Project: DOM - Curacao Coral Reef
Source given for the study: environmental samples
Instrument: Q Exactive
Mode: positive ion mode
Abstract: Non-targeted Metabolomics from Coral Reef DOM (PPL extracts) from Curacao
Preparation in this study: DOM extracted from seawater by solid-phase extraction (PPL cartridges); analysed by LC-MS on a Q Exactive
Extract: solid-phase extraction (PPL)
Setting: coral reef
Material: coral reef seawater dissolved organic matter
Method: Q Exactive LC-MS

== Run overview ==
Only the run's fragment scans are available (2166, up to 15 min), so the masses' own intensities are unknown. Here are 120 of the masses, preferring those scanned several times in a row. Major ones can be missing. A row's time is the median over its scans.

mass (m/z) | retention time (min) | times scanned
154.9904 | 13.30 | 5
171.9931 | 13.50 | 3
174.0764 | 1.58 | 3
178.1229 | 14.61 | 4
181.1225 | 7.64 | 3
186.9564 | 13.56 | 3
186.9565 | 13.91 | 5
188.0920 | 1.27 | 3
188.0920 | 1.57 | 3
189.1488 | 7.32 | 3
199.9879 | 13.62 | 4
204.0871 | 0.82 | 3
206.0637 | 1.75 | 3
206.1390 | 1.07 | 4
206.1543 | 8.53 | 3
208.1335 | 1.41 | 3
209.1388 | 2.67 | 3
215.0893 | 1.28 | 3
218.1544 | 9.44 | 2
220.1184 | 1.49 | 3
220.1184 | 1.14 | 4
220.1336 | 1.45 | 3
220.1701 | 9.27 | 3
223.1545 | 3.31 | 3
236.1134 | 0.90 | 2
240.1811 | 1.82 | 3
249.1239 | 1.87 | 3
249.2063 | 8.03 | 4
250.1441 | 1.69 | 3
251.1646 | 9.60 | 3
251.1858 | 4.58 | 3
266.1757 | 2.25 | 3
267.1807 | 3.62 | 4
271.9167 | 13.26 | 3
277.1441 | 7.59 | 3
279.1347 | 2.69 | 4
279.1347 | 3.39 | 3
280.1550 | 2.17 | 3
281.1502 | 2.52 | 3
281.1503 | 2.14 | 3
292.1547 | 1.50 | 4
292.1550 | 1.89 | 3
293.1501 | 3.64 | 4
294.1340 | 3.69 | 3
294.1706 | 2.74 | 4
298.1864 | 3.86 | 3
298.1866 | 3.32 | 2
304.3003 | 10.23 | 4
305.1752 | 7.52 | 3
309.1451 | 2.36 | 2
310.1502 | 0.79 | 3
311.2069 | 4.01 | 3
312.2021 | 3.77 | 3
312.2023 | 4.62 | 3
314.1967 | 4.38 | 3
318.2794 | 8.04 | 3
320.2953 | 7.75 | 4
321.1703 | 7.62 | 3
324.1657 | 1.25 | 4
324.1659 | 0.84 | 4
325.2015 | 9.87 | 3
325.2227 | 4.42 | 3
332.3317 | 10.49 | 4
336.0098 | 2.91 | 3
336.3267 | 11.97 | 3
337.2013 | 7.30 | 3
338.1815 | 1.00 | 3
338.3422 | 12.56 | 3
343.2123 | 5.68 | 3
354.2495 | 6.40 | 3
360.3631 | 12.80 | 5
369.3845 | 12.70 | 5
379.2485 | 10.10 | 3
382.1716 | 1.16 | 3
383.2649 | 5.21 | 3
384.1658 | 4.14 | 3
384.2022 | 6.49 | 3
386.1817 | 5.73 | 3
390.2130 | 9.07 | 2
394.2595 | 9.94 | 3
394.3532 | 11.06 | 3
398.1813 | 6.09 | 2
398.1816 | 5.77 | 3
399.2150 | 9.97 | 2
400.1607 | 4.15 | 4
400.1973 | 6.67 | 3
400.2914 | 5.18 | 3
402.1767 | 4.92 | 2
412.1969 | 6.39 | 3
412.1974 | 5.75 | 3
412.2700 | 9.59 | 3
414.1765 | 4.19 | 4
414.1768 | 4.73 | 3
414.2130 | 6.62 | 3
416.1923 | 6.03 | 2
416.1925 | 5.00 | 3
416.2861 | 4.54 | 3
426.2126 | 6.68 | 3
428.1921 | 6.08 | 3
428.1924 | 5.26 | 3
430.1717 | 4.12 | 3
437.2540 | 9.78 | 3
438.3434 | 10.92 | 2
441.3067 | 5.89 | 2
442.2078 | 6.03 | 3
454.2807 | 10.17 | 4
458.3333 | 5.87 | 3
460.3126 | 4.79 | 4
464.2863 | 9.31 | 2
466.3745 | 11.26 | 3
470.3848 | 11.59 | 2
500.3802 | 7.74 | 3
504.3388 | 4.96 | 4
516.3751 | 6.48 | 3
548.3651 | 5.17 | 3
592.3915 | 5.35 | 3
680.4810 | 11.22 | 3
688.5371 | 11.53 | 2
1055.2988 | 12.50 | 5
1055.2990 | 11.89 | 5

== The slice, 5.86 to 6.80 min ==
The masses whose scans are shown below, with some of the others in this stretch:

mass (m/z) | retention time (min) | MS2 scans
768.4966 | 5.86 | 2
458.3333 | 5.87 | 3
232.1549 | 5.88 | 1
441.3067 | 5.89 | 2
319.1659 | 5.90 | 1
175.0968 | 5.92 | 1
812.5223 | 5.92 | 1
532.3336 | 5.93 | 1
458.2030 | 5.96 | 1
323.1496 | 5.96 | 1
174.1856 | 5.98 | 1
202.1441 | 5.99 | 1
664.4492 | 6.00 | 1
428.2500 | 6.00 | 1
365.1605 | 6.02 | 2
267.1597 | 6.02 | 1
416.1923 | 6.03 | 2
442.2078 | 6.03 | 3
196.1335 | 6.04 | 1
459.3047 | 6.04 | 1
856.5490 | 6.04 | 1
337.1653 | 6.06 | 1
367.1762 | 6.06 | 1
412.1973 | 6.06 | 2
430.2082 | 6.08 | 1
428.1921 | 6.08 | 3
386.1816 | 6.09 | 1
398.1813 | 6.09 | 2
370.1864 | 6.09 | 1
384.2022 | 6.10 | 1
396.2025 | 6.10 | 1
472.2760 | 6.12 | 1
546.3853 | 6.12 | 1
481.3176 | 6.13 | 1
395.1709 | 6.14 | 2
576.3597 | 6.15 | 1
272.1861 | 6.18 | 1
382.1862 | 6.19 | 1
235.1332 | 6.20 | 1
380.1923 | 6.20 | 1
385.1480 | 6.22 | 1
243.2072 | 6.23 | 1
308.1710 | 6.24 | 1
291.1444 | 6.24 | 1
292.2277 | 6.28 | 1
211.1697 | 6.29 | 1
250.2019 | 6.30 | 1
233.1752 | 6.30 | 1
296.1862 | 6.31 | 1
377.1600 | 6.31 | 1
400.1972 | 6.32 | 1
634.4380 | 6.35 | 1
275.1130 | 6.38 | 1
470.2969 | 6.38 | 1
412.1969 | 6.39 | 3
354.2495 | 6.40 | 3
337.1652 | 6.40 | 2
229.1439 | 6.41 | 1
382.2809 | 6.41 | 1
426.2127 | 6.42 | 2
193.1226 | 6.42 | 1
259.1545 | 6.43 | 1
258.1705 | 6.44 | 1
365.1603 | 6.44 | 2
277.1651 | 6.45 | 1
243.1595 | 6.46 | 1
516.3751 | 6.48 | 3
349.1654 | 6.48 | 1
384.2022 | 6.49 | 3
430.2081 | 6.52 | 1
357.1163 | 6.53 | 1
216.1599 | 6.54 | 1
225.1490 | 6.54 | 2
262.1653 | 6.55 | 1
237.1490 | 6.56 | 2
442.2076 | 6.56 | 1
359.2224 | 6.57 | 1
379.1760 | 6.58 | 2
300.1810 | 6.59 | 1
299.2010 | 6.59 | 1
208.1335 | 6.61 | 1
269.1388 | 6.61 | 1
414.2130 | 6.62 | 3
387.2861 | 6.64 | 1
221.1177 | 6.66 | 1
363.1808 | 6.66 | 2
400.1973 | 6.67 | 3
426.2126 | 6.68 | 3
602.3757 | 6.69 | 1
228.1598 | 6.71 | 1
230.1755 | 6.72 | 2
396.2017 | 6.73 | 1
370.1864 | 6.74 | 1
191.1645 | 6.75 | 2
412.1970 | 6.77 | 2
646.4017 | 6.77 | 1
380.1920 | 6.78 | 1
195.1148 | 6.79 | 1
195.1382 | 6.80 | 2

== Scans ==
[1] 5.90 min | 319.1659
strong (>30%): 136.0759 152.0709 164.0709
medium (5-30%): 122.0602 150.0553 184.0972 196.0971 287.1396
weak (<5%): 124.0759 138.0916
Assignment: Ion C17H23N2O4+, likely [M+H]+ of C17H22N2O4; structure open.
Assigned peaks:
  287.1396 C16H19N2O3+ loss of CH4O
  196.0971 C10H14NO3+ loss of C7H9NO
  184.0972 C9H14NO3+ loss of C8H9NO
  164.0709 C9H10NO2+ loss of C8H13NO2
  152.0709 C8H10NO2+ loss of C9H13NO2
  150.0553 C8H8NO2+ loss of C9H15NO2
  136.0759 C8H10NO+ loss of C9H13NO3
  122.0602 C7H8NO+ loss of C10H15NO3

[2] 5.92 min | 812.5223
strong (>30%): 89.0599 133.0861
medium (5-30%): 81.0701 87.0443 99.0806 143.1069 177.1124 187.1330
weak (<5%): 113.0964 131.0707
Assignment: Ion C36H78NO18+, likely [M+NH4]+ of C36H74O18; structure open. Likely class: Organooxygen compounds.
Assigned peaks:
  187.1330 C10H19O3+
  177.1124 C8H17O4+
  143.1069 C8H15O2+
  133.0861 C6H13O3+
  131.0707 C6H11O3+
  99.0806 C6H11O+
  89.0599 C4H9O2+
  87.0443 C4H7O2+
  81.0701 C6H9+

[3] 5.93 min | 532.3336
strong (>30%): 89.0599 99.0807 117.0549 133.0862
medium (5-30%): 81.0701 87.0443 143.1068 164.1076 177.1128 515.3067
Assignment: Ion C23H50NO12+, likely [M+NH4]+ of C23H46O12; structure open.
Assigned peaks:
  515.3067 C23H47O12+ loss of NH3
  177.1128 C8H17O4+
  164.1076 C10H14NO+
  143.1068 C8H15O2+
  133.0862 C6H13O3+
  117.0549 C5H9O3+
  99.0807 C6H11O+
  89.0599 C4H9O2+
  87.0443 C4H7O2+
  81.0701 C6H9+

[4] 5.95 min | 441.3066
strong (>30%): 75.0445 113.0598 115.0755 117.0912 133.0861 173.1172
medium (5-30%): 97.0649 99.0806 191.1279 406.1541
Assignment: Ion C21H45O9+, likely [M+H]+ of C21H44O9; structure open.
Assigned peaks:
  191.1279 C9H19O4+
  173.1172 C9H17O3+
  133.0861 C6H13O3+
  117.0912 C6H13O2+
  115.0755 C6H11O2+
  113.0598 C6H9O2+
  99.0806 C6H11O+
  97.0649 C6H9O+
  75.0445 C3H7O2+

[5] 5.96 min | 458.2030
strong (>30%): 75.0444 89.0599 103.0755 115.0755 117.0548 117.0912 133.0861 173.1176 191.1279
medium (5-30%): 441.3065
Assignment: Ion C21H32NO10+, likely [M+NH4]+ of C21H28O10; structure open.
Assigned peaks:
  191.1279 C9H19O4+
  173.1176 C9H17O3+
  133.0861 C6H13O3+
  117.0912 C6H13O2+
  117.0548 C5H9O3+
  115.0755 C6H11O2+
  103.0755 C5H11O2+
  89.0599 C4H9O2+
  75.0444 C3H7O2+

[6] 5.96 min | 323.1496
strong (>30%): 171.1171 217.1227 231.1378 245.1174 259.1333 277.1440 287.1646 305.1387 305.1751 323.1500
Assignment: Ion C17H23O6+, likely [M+H]+ of C17H22O6; structure open.
Assigned peaks:
  323.1500 C17H23O6+ (precursor)
  305.1387 C17H21O5+ loss of H2O
  277.1440 C16H21O4+ loss of CH2O2
  259.1333 C16H19O3+ loss of CH2O2 + H2O
  245.1174 C15H17O3+ loss of C2H6O3
  231.1378 C15H19O2+ loss of C2H4O4
  217.1227 C14H17O2+ loss of C3H6O4
  171.1171 C13H15+ loss of C4H8O6

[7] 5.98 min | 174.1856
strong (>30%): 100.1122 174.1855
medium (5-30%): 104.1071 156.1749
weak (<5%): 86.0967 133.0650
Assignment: Ion C10H24NO+, likely [M+H]+ of C10H23NO; structure open.
Assigned peaks:
  174.1855 C10H24NO+ (precursor)
  156.1749 C10H22N+ loss of H2O
  104.1071 C5H14NO+ loss of C5H10
  100.1122 C6H14N+ loss of C4H10O
Possible structures for C10H23NO [M+H]+ (probability):
  9% N,N-bis(3-methylbutyl)hydroxylamine, CC(C)CCN(O)CCC(C)C
  4% N,N-dipentylhydroxylamine, CCCCCN(O)CCCCC
  87% none of these

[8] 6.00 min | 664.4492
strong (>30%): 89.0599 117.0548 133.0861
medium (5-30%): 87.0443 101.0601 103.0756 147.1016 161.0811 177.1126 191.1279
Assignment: Ion C30H66NO14+, likely [M+NH4]+ of C30H62O14; structure open.
Assigned peaks:
  191.1279 C9H19O4+
  177.1126 C8H17O4+
  161.0811 C7H13O4+
  147.1016 C7H15O3+
  133.0861 C6H13O3+
  117.0548 C5H9O3+
  103.0756 C5H11O2+
  101.0601 C5H9O2+
  89.0599 C4H9O2+
  87.0443 C4H7O2+

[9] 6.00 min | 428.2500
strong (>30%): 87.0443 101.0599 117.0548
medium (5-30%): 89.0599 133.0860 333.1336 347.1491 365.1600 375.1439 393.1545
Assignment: Ion C18H38NO10+, likely [M+NH4]+ of C18H34O10; structure open.
Assigned peaks:
  133.0860 C6H13O3+
  117.0548 C5H9O3+
  101.0599 C5H9O2+
  89.0599 C4H9O2+
  87.0443 C4H7O2+

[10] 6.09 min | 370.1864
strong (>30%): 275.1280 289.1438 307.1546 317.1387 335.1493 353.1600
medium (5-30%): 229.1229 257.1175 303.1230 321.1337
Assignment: Ion C18H28NO7+, likely [M+NH4]+ of C18H24O7; structure open.
Assigned peaks:
  353.1600 C18H25O7+ loss of NH3
  335.1493 C18H23O6+ loss of H2O + NH3
  321.1337 C17H21O6+
  317.1387 C18H21O5+ loss of 2 H2O + NH3
  307.1546 C17H23O5+ loss of CH5NO2
  303.1230 C17H19O5+
  289.1438 C17H21O4+
  275.1280 C16H19O4+
  257.1175 C16H17O3+
  229.1229 C15H17O2+

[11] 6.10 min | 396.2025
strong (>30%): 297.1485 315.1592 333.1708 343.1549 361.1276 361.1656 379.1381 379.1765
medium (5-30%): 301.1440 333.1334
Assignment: Composition C20H30NO7+; not identified further.
Assigned peaks:
  379.1765 C20H27O7+ loss of NH3
  361.1656 C20H25O6+ loss of H2O + NH3
  343.1549 C20H23O5+ loss of 2 H2O + NH3
  333.1708 C19H25O5+ loss of CH5NO2
  333.1334 C18H21O6+
  315.1592 C19H23O4+
  301.1440 C18H21O4+
  297.1485 C19H21O3+

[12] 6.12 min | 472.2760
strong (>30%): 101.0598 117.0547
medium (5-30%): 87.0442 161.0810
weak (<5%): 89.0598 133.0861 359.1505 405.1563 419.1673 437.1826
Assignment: Ion C20H42NO11+, likely [M+NH4]+ of C20H38O11; structure open.
Assigned peaks:
  161.0810 C7H13O4+
  117.0547 C5H9O3+
  101.0598 C5H9O2+
  89.0598 C4H9O2+
  87.0442 C4H7O2+

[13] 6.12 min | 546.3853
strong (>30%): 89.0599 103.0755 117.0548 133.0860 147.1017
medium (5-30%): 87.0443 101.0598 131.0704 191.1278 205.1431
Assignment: Ion C25H56NO11+, likely [M+NH4]+ of C25H52O11; structure open.
Assigned peaks:
  205.1431 C10H21O4+
  191.1278 C9H19O4+
  147.1017 C7H15O3+
  133.0860 C6H13O3+
  131.0704 C6H11O3+
  117.0548 C5H9O3+
  103.0755 C5H11O2+
  101.0598 C5H9O2+
  89.0599 C4H9O2+
  87.0443 C4H7O2+

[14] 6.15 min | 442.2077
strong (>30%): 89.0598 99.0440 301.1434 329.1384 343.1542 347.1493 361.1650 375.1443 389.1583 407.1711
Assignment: Composition C21H32NO9+; not identified further.
Assigned peaks:
  407.1711 C21H27O8+ loss of H2O + NH3
  375.1443 C20H23O7+
  361.1650 C20H25O6+
  347.1493 C19H23O6+
  343.1542 C20H23O5+
  329.1384 C19H21O5+
  301.1434 C18H21O4+
  99.0440 C5H7O2+
  89.0598 C4H9O2+

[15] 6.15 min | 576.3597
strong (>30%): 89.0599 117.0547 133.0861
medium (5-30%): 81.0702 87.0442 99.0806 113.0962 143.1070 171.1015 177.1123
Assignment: Ion C25H54NO13+, likely [M+NH4]+ of C25H50O13; structure open.
Assigned peaks:
  177.1123 C8H17O4+
  171.1015 C9H15O3+
  143.1070 C8H15O2+
  133.0861 C6H13O3+
  117.0547 C5H9O3+
  113.0962 C7H13O+
  99.0806 C6H11O+
  89.0599 C4H9O2+
  87.0442 C4H7O2+
  81.0702 C6H9+

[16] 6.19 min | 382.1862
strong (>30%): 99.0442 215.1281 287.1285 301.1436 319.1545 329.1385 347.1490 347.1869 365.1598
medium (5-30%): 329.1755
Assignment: Ion C19H28NO7+, likely [M+NH4]+ of C19H24O7; structure open.
Assigned peaks:
  365.1598 C19H25O7+ loss of NH3
  347.1490 C19H23O6+ loss of H2O + NH3
  329.1385 C19H21O5+ loss of 2 H2O + NH3
  319.1545 C18H23O5+ loss of CH5NO2
  301.1436 C18H21O4+
  287.1285 C17H19O4+
  215.1281 C11H19O4+ loss of C8H9NO3
  99.0442 C5H7O2+

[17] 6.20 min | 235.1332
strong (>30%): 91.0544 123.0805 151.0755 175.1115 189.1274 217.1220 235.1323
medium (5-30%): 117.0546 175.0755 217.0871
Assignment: Composition C14H19O3+; not identified further.
Assigned peaks:
  235.1323 C14H19O3+ (precursor)
  217.1220 C14H17O2+ loss of H2O
  189.1274 C13H17O+ loss of CH2O2
  175.1115 C12H15O+ loss of C2H4O2
  175.0755 C11H11O2+ loss of C3H8O
  151.0755 C9H11O2+ loss of C5H8O
  123.0805 C8H11O+ loss of C6H8O2
  117.0546 C5H9O3+ loss of C9H10
  91.0544 C7H7+ loss of C7H12O3

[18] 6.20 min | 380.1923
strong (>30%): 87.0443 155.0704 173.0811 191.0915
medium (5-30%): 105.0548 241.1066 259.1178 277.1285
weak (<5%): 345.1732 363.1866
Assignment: [M+NH4]+ of C16H26O9, probably CC(O)CC(=O)OC(C)CC(=O)OC(C)CC(=O)OC(C)CC(=O)O. Likely class: Carboxylic acids and derivatives.
Assigned peaks:
  277.1285 C12H21O7+ loss of C4H9NO2
  259.1178 C12H19O6+ loss of C4H11NO3
  191.0915 C8H15O5+ loss of C8H15NO4
  173.0811 C8H13O4+
  155.0704 C8H11O3+
  105.0548 C4H9O3+
  87.0443 C4H7O2+
Possible structures for C16H26O9 [M+NH4]+ (probability):
  71% CC(O)CC(=O)OC(C)CC(=O)OC(C)CC(=O)OC(C)CC(=O)O
  29% none of these

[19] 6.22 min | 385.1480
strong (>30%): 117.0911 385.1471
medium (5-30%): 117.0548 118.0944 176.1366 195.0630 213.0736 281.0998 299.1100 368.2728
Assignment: Comes out with scan 18, and together they fit one molecule, C16H26O9, as [M+NH4]+ there and [M+Na]+ here. The ion is then C16H26NaO9+.
Assigned peaks:
  385.1471 C16H26NaO9+ (precursor)
  299.1100 C12H20NaO7+ loss of C4H6O2
  281.0998 C12H18NaO6+ loss of C4H8O3
  213.0736 C8H14NaO5+ loss of C8H12O4
  195.0630 C8H12NaO4+ loss of C8H14O5
  117.0911 C6H13O2+
  117.0548 C5H9O3+
Possible structures for C16H26O9 [M+Na]+ (probability):
  46% CC(O)CC(=O)OC(C)CC(=O)OC(C)CC(=O)OC(C)CC(=O)O
  4% CCC(O)C(=O)OC(CC)C(=O)OC(CC)C(=O)OC(CC)C(=O)O
  50% none of these

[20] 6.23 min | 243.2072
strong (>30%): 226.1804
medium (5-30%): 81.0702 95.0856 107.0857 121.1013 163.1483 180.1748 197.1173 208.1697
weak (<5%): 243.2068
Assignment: Ion C13H27N2O2+, likely [M+H]+ of C13H26N2O2; structure open.
Assigned peaks:
  243.2068 C13H27N2O2+ (precursor)
  226.1804 C13H24NO2+ loss of NH3
  208.1697 C13H22NO+ loss of H2O + NH3
  180.1748 C12H22N+ loss of CH5NO2
  163.1483 C12H19+
  121.1013 C9H13+
  107.0857 C8H11+
  95.0856 C7H11+ loss of C6H16N2O2
  81.0702 C6H9+ loss of C7H18N2O2
Possible structures for C13H26N2O2 [M+H]+ (probability):
  39% tridecanediamide, NC(=O)CCCCCCCCCCCC(N)=O
  61% none of these

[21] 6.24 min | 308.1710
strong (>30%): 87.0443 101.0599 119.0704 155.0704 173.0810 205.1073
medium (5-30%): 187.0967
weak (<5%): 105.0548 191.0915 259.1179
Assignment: [M+NH4]+ of C13H22O7; best candidate, uncertain: COC(=O)CC(C)OC(=O)CC(C)OC(=O)CC(C)O. Likely class: Carboxylic acids and derivatives.
Assigned peaks:
  205.1073 C9H17O5+ loss of C4H9NO2
  191.0915 C8H15O5+ loss of C5H11NO2
  187.0967 C9H15O4+ loss of C4H11NO3
  173.0810 C8H13O4+ loss of C5H13NO3
  155.0704 C8H11O3+
  119.0704 C5H11O3+ loss of C8H15NO4
  105.0548 C4H9O3+
  101.0599 C5H9O2+
  87.0443 C4H7O2+
Possible structures for C13H22O7 [M+NH4]+ (probability):
  51% COC(=O)CC(C)OC(=O)CC(C)OC(=O)CC(C)O
  49% none of these

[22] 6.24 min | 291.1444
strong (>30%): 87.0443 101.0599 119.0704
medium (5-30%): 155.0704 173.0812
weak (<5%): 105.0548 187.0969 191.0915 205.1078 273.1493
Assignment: Comes out with scan 21, and together they fit one molecule, C13H22O7, as [M+NH4]+ there and [M+H]+ here. So this ion is probably C13H23O7+.
Assigned peaks:
  173.0812 C8H13O4+ loss of C5H10O3
  155.0704 C8H11O3+ loss of C5H12O4
  119.0704 C5H11O3+ loss of C8H12O4
  105.0548 C4H9O3+ loss of C9H14O4
  101.0599 C5H9O2+ loss of C8H14O5
  87.0443 C4H7O2+
Possible structures for C13H22O7 [M+H]+ (probability):
  34% COC(=O)CC(C)OC(=O)CC(C)OC(=O)CC(C)O
  66% none of these

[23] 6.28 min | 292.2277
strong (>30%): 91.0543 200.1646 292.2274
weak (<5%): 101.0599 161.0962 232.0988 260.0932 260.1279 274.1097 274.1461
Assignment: Ion C18H30NO2+, likely [M]+ of C18H30NO2; structure open. Likely class: Benzene and substituted derivatives.
Assigned peaks:
  292.2274 C18H30NO2+ (precursor)
  200.1646 C11H22NO2+ loss of C7H8
  91.0543 C7H7+
Possible structures for C18H30NO2 [M]+ (probability):
  13% C[N+](C)(CCCCCCCCC(=O)O)Cc1ccccc1 (in silico)
  87% none of these

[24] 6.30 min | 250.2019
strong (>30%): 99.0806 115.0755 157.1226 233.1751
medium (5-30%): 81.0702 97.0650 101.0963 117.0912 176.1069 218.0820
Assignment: Ion C12H28NO4+, likely [M+NH4]+ of C12H24O4; structure open.
Assigned peaks:
  233.1751 C12H25O4+ loss of NH3
  157.1226 C9H17O2+
  117.0912 C6H13O2+ loss of C6H15NO2
  115.0755 C6H11O2+
  101.0963 C6H13O+ loss of C6H15NO3
  99.0806 C6H11O+
  97.0650 C6H9O+
  81.0702 C6H9+

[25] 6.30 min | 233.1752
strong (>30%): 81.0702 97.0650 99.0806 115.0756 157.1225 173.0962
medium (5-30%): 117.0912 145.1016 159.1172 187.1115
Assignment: Comes out with scan 24, and together they fit one molecule, C12H24O4, as [M+NH4]+ there and [M+H]+ here. That would make the ion C12H25O4+.
Assigned peaks:
  157.1225 C9H17O2+ loss of C3H8O2
  145.1016 C11H13+
  117.0912 C6H13O2+ loss of C6H12O2
  115.0756 C6H11O2+ loss of C6H14O2
  99.0806 C6H11O+ loss of C6H14O3
  97.0650 C6H9O+
  81.0702 C6H9+

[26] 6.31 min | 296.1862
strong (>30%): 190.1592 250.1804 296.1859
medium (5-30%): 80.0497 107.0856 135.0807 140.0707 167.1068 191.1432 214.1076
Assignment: Level 3: related to the [M+H]+ ion of Dainic Acid A, CC(C)=CCC=C(C)C1CNC(C(=O)O)C1CC(=O)O, with +CH2 (+14.0157 Da). So [M+H]+ of C16H25NO4. Probably one more CH2 (methylated form or homolog); the site is not known. The scaffold is a hypothesis.
Assigned peaks:
  296.1859 C16H26NO4+ (precursor)
  250.1804 C15H24NO2+ loss of CH2O2
  214.1076 C10H16NO4+ loss of C6H10
  191.1432 C13H19O+ loss of C3H7NO3
  190.1592 C13H20N+ loss of C3H6O4
  167.1068 C10H15O2+ loss of C6H11NO2
  140.0707 C7H10NO2+ loss of C9H16O2
  135.0807 C9H11O+ loss of C7H15NO3
  107.0856 C8H11+ loss of C8H15NO4
  80.0497 C5H6N+

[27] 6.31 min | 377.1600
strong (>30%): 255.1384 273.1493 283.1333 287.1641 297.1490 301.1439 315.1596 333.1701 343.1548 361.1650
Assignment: Composition C20H25O7+; not identified further.
Assigned peaks:
  333.1701 C19H25O5+ loss of CO2
  315.1596 C19H23O4+ loss of CH2O3
  301.1439 C18H21O4+ loss of C2H4O3
  297.1490 C19H21O3+ loss of CH4O4
  287.1641 C18H23O3+ loss of C2H2O4
  283.1333 C18H19O3+ loss of C2H6O4
  273.1493 C17H21O3+ loss of C3H4O4
  255.1384 C17H19O2+ loss of C3H6O5

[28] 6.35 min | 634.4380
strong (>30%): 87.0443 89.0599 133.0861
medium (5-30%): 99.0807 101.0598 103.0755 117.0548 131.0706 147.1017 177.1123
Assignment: Ion C29H64NO13+, likely [M+NH4]+ of C29H60O13; structure open. Likely class: Organooxygen compounds.
Assigned peaks:
  177.1123 C8H17O4+
  147.1017 C7H15O3+
  133.0861 C6H13O3+
  131.0706 C6H11O3+
  117.0548 C5H9O3+
  103.0755 C5H11O2+
  101.0598 C5H9O2+
  99.0807 C6H11O+
  89.0599 C4H9O2+
  87.0443 C4H7O2+

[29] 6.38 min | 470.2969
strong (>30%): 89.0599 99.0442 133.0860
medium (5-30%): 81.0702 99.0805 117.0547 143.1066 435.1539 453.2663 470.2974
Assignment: Ion C21H44NO10+, likely [M+NH4]+ of C21H40O10; structure open.
Assigned peaks:
  470.2974 C21H44NO10+ (precursor)
  143.1066 C8H15O2+
  133.0860 C6H13O3+
  117.0547 C5H9O3+
  99.0805 C6H11O+
  99.0442 C5H7O2+
  89.0599 C4H9O2+
  81.0702 C6H9+

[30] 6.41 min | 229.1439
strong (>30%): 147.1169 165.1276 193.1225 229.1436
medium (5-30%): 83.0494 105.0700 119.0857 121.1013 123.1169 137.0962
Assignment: Tentatively the lipid FA 12:2;O2 (C12H20O4, [M+H]+).
Assigned peaks:
  229.1436 C12H21O4+ (precursor)
  193.1225 C12H17O2+ loss of 2 H2O
  165.1276 C11H17O+ loss of CH2O2 + H2O
  147.1169 C11H15+
  137.0962 C9H13O+ loss of C3H8O3
  123.1169 C9H15+ loss of C3H6O4
  121.1013 C9H13+ loss of C3H8O4
  119.0857 C9H11+
  105.0700 C8H9+
  83.0494 C5H7O+ loss of C7H14O3

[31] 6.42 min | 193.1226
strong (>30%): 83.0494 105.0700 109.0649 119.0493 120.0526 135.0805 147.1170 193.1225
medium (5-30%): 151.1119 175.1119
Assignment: Comes out with scan 30, and the two masses fit one molecule, C12H20O4, as [M+H]+ there and [M+H-2H2O]+ here. The ion is then C12H17O2+.
Assigned peaks:
  193.1225 C12H17O2+ (precursor)
  175.1119 C12H15O+ loss of H2O
  151.1119 C10H15O+ loss of C2H2O
  147.1170 C11H15+ loss of CH2O2
  135.0805 C9H11O+ loss of C3H6O
  119.0493 C8H7O+ loss of C4H10O
  109.0649 C7H9O+ loss of C5H8O
  105.0700 C8H9+ loss of C4H8O2
  83.0494 C5H7O+ loss of C7H10O

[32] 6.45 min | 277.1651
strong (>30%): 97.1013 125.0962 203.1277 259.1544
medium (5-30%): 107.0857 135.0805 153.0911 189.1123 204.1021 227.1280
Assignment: Ion C13H25O6+, likely [M+H]+ of C13H24O6; structure open.
Assigned peaks:
  259.1544 C13H23O5+ loss of H2O
  227.1280 C12H19O4+
  203.1277 C10H19O4+ loss of C3H6O2
  189.1123 C9H17O4+ loss of C4H8O2
  135.0805 C9H11O+
  125.0962 C8H13O+ loss of C5H12O5
  107.0857 C8H11+
  97.1013 C7H13+ loss of C6H12O6
Possible structures for C13H24O6 [M+H]+ (probability):
  14% 9-O-(2,3-dihydroxypropyl) 1-O-methyl nonanedioate, COC(=O)CCCCCCCC(=O)OCC(O)CO (in silico)
  86% none of these

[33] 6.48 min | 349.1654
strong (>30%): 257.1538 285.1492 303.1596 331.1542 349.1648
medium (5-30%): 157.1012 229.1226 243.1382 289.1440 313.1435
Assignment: Composition C19H25O6+; not identified further.
Assigned peaks:
  349.1648 C19H25O6+ (precursor)
  331.1542 C19H23O5+ loss of H2O
  313.1435 C19H21O4+ loss of 2 H2O
  303.1596 C18H23O4+ loss of CH2O2
  289.1440 C17H21O4+ loss of C2H4O2
  285.1492 C18H21O3+ loss of CH2O2 + H2O
  257.1538 C17H21O2+ loss of C2H4O4
  243.1382 C16H19O2+ loss of C3H6O4
  229.1226 C15H17O2+ loss of C4H8O4
  157.1012 C12H13+ loss of C7H12O6

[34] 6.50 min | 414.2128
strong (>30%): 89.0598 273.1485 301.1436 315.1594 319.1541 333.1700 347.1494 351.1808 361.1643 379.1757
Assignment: Ion C20H32NO8+, likely [M+NH4]+ of C20H28O8; structure open.
Assigned peaks:
  379.1757 C20H27O7+ loss of H2O + NH3
  361.1643 C20H25O6+ loss of 2 H2O + NH3
  351.1808 C19H27O6+ loss of CH5NO2
  347.1494 C19H23O6+
  333.1700 C19H25O5+
  319.1541 C18H23O5+
  315.1594 C19H23O4+
  301.1436 C18H21O4+
  273.1485 C17H21O3+
  89.0598 C4H9O2+

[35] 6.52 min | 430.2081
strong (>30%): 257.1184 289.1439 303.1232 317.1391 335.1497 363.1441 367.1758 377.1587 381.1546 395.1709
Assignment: Ion C20H32NO9+, likely [M+NH4]+ of C20H28O9; structure open.
Assigned peaks:
  395.1709 C20H27O8+ loss of H2O + NH3
  381.1546 C19H25O8+
  377.1587 C20H25O7+ loss of 2 H2O + NH3
  367.1758 C19H27O7+ loss of CH5NO2
  363.1441 C19H23O7+
  335.1497 C18H23O6+
  317.1391 C18H21O5+
  303.1232 C17H19O5+
  289.1439 C17H21O4+

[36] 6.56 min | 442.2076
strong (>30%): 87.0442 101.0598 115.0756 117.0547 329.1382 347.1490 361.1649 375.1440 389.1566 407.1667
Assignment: Ion C21H32NO9+, likely [M+NH4]+ of C21H28O9; structure open.
Assigned peaks:
  375.1440 C20H23O7+
  361.1649 C20H25O6+
  347.1490 C19H23O6+
  329.1382 C19H21O5+
  117.0547 C5H9O3+
  115.0756 C6H11O2+
  101.0598 C5H9O2+
  87.0442 C4H7O2+

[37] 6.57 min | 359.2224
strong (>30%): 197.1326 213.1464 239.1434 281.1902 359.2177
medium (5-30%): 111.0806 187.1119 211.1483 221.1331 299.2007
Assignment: Losses from the precursor: C2H4O2 to 299.2007. Fragments with one fitting formula: 111.0806 C7H11O+.

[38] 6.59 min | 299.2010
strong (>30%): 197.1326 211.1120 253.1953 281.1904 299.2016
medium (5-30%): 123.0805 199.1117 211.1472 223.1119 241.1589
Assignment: Composition C20H27O2+; not identified further.
Assigned peaks:
  299.2016 C20H27O2+ (precursor)
  281.1904 C20H25O+ loss of H2O
  253.1953 C19H25+ loss of CH2O2
  241.1589 C17H21O+ loss of C3H6O
  211.1120 C15H15O+ loss of C5H12O
  199.1117 C14H15O+ loss of C6H12O
  197.1326 C15H17+ loss of C5H10O2
  123.0805 C8H11O+ loss of C12H16O

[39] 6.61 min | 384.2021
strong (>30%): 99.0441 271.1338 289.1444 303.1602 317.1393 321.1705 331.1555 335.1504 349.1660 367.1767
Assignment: Ion C19H30NO7+, likely [M+NH4]+ of C19H26O7; structure open.
Assigned peaks:
  367.1767 C19H27O7+ loss of NH3
  349.1660 C19H25O6+ loss of H2O + NH3
  335.1504 C18H23O6+
  331.1555 C19H23O5+ loss of 2 H2O + NH3
  321.1705 C18H25O5+ loss of CH5NO2
  317.1393 C18H21O5+
  303.1602 C18H23O4+
  289.1444 C17H21O4+
  271.1338 C17H19O3+
  99.0441 C5H7O2+

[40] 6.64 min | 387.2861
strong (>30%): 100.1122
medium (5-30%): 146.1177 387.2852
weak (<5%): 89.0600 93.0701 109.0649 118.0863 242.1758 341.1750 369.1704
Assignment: Candidate ion formulas, none certain: C20H39N2O5+ 0.55. If right, neutral C20H38N2O5, [M+H]+. Assuming C20H39N2O5+: fragment formulas: 146.1177 C7H16NO2+, 118.0863 C5H12NO2+, 100.1122 C6H14N+.

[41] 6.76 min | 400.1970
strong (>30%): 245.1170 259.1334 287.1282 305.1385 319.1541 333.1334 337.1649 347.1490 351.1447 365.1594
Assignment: Ion C19H30NO8+, likely [M+NH4]+ of C19H26O8; structure open.
Assigned peaks:
  365.1594 C19H25O7+ loss of H2O + NH3
  351.1447 C18H23O7+
  347.1490 C19H23O6+ loss of 2 H2O + NH3
  337.1649 C18H25O6+ loss of CH5NO2
  333.1334 C18H21O6+
  319.1541 C18H23O5+
  305.1385 C17H21O5+
  287.1282 C17H19O4+
  259.1334 C16H19O3+

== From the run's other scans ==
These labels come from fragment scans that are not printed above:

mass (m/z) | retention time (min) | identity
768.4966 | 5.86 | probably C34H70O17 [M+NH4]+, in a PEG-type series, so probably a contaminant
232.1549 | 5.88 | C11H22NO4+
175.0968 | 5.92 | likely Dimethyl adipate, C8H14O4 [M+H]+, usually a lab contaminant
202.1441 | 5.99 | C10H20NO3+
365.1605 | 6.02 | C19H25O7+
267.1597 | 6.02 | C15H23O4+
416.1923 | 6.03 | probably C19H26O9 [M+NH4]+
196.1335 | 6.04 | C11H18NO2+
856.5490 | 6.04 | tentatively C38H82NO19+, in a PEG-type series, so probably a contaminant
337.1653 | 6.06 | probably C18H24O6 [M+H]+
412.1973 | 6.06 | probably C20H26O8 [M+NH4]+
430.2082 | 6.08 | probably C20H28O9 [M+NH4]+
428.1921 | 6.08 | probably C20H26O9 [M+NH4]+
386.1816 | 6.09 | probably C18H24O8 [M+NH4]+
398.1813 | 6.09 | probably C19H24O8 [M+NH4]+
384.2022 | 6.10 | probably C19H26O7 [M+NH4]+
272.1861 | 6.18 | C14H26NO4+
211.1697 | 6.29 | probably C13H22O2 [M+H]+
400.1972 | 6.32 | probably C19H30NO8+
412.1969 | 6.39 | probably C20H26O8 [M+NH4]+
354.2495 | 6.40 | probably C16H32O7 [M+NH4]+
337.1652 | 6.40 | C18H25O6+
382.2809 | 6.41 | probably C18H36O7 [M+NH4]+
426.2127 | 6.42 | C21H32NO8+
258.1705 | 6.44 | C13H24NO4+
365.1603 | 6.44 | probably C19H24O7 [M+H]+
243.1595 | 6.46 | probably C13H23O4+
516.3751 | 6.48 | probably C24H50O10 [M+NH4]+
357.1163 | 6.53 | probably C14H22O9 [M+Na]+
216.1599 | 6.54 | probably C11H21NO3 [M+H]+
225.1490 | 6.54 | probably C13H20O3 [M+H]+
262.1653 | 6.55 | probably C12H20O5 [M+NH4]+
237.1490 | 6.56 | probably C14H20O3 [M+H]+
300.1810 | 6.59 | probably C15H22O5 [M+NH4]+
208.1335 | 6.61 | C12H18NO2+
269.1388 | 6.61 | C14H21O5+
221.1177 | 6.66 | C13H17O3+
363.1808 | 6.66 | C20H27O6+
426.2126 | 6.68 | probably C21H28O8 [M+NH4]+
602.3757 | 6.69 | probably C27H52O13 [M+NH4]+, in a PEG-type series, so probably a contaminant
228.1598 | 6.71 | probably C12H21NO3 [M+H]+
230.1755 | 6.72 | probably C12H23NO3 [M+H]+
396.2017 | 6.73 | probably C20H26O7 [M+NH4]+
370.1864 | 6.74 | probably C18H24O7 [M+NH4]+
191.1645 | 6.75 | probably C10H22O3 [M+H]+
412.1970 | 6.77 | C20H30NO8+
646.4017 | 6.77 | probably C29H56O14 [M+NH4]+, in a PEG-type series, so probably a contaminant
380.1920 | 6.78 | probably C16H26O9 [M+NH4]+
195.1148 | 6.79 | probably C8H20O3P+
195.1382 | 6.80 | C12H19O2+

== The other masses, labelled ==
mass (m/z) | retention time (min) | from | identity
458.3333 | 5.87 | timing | probably [M+NH4]+ of the molecule that gives 441.3067 (C21H44O9)
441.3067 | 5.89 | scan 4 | probably C21H44O9 [M+H]+
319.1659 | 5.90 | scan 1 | probably C17H22N2O4 [M+H]+
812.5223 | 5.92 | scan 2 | probably C36H74O18 [M+NH4]+, in a PEG-type series, so probably a contaminant
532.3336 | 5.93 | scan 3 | probably C23H46O12 [M+NH4]+
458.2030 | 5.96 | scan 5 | probably C21H28O10 [M+NH4]+
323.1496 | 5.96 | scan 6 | probably C17H22O6 [M+H]+
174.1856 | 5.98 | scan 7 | probably C10H23NO [M+H]+
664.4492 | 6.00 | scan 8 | probably C30H62O14 [M+NH4]+, in a PEG-type series, so probably a contaminant
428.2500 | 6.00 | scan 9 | probably C18H34O10 [M+NH4]+
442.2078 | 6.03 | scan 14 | C21H32NO9+
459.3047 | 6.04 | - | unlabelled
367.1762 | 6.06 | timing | probably [M+H]+ of the molecule that gives 384.2022 (C19H26O7)
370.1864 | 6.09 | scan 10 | probably C18H24O7 [M+NH4]+
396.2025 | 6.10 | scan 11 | C20H30NO7+
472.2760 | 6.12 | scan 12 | probably C20H38O11 [M+NH4]+
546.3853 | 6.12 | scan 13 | probably C25H52O11 [M+NH4]+
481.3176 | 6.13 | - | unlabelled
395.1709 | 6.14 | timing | probably [M+H-H2O]+ of the molecule that gives 430.2082 (C20H28O9)
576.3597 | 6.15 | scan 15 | probably C25H50O13 [M+NH4]+
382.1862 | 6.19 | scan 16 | probably C19H24O7 [M+NH4]+
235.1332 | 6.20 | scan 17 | C14H19O3+
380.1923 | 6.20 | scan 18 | likely CC(O)CC(=O)OC(C)CC(=O)OC(C)CC(=O)OC(C)CC(=O)O, C16H26O9 [M+NH4]+
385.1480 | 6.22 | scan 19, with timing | probably [M+Na]+ of the molecule that gives 380.1923 (C16H26O9)
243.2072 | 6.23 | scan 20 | probably C13H26N2O2 [M+H]+
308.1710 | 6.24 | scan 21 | tentatively COC(=O)CC(C)OC(=O)CC(C)OC(=O)CC(C)O, C13H22O7 [M+NH4]+
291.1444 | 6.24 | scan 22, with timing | probably [M+H]+ of the molecule that gives 308.1710 (tentatively COC(=O)CC(C)OC(=O)CC(C)OC(=O)CC(C)O)
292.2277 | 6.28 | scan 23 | probably C18H30NO2 [M]+
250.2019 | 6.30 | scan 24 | probably C12H24O4 [M+NH4]+
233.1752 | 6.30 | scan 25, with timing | probably [M+H]+ of the molecule that gives 250.2019 (C12H24O4)
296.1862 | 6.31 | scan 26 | probably C16H25NO4 [M+H]+
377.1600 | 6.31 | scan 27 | C20H25O7+
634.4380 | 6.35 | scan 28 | probably C29H60O13 [M+NH4]+
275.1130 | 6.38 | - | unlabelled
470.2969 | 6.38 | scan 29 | probably C21H40O10 [M+NH4]+, in a PEG-type series, so probably a contaminant
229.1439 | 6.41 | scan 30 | tentatively FA 12:2;O2, C12H20O4 [M+H]+
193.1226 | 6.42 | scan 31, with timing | probably [M+H-2H2O]+ of the molecule that gives 229.1439 (tentatively FA 12:2;O2)
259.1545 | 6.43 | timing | probably [M+H-H2O]+ of the molecule that gives 277.1651 (C13H24O6)
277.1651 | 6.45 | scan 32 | probably C13H24O6 [M+H]+
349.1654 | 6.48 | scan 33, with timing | probably [M+H-H2O]+ of the molecule that gives 384.2022 (C19H26O7)
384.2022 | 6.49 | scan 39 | probably C19H26O7 [M+NH4]+
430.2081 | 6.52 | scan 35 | probably C20H28O9 [M+NH4]+
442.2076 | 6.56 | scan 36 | probably C21H28O9 [M+NH4]+
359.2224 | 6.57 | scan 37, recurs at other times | unlabelled (perhaps background, or a peak's tail)
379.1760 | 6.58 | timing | probably [M+H-H2O]+ of the molecule that gives 414.2130 (C20H28O8)
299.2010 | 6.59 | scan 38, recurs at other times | C20H27O2+ (perhaps background, or a peak's tail)
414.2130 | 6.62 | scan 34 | probably C20H28O8 [M+NH4]+
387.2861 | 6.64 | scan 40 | unlabelled
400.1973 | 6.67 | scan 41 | probably C19H26O8 [M+NH4]+

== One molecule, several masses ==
- At 5.89 min, 2 masses probably come from one molecule, C21H44O9: 441.3067 [M+H]+ and 458.3333 [M+NH4]+.
- At 6.08 min, 2 masses probably come from one molecule, C20H28O9: 430.2082 [M+NH4]+ and 395.1709 [M+H-H2O]+.
- At 6.10 min, 2 masses probably come from one molecule, C19H26O7: 384.2022 [M+NH4]+ and 367.1762 [M+H]+.
- At 6.20 min, 2 masses probably come from one molecule, likely CC(O)CC(=O)OC(C)CC(=O)OC(C)CC(=O)OC(C)CC(=O)O (C16H26O9): 380.1923 [M+NH4]+ and 385.1480 [M+Na]+.
- At 6.24 min, 2 masses probably come from one molecule, tentatively COC(=O)CC(C)OC(=O)CC(C)OC(=O)CC(C)O (C13H22O7): 308.1710 [M+NH4]+ and 291.1444 [M+H]+.
- At 6.30 min, 2 masses probably come from one molecule, C12H24O4: 250.2019 [M+NH4]+ and 233.1752 [M+H]+.
- At 6.41 min, 2 masses probably come from one molecule, tentatively FA 12:2;O2 (C12H20O4): 229.1439 [M+H]+ and 193.1226 [M+H-2H2O]+.
- At 6.45 min, 2 masses probably come from one molecule, C13H24O6: 277.1651 [M+H]+ and 259.1545 [M+H-H2O]+.
- At 6.49 min, 2 masses probably come from one molecule, C19H26O7: 384.2022 [M+NH4]+ and 349.1654 [M+H-H2O]+.
- At 6.62 min, 2 masses probably come from one molecule, C20H28O8: 414.2130 [M+NH4]+ and 379.1760 [M+H-H2O]+.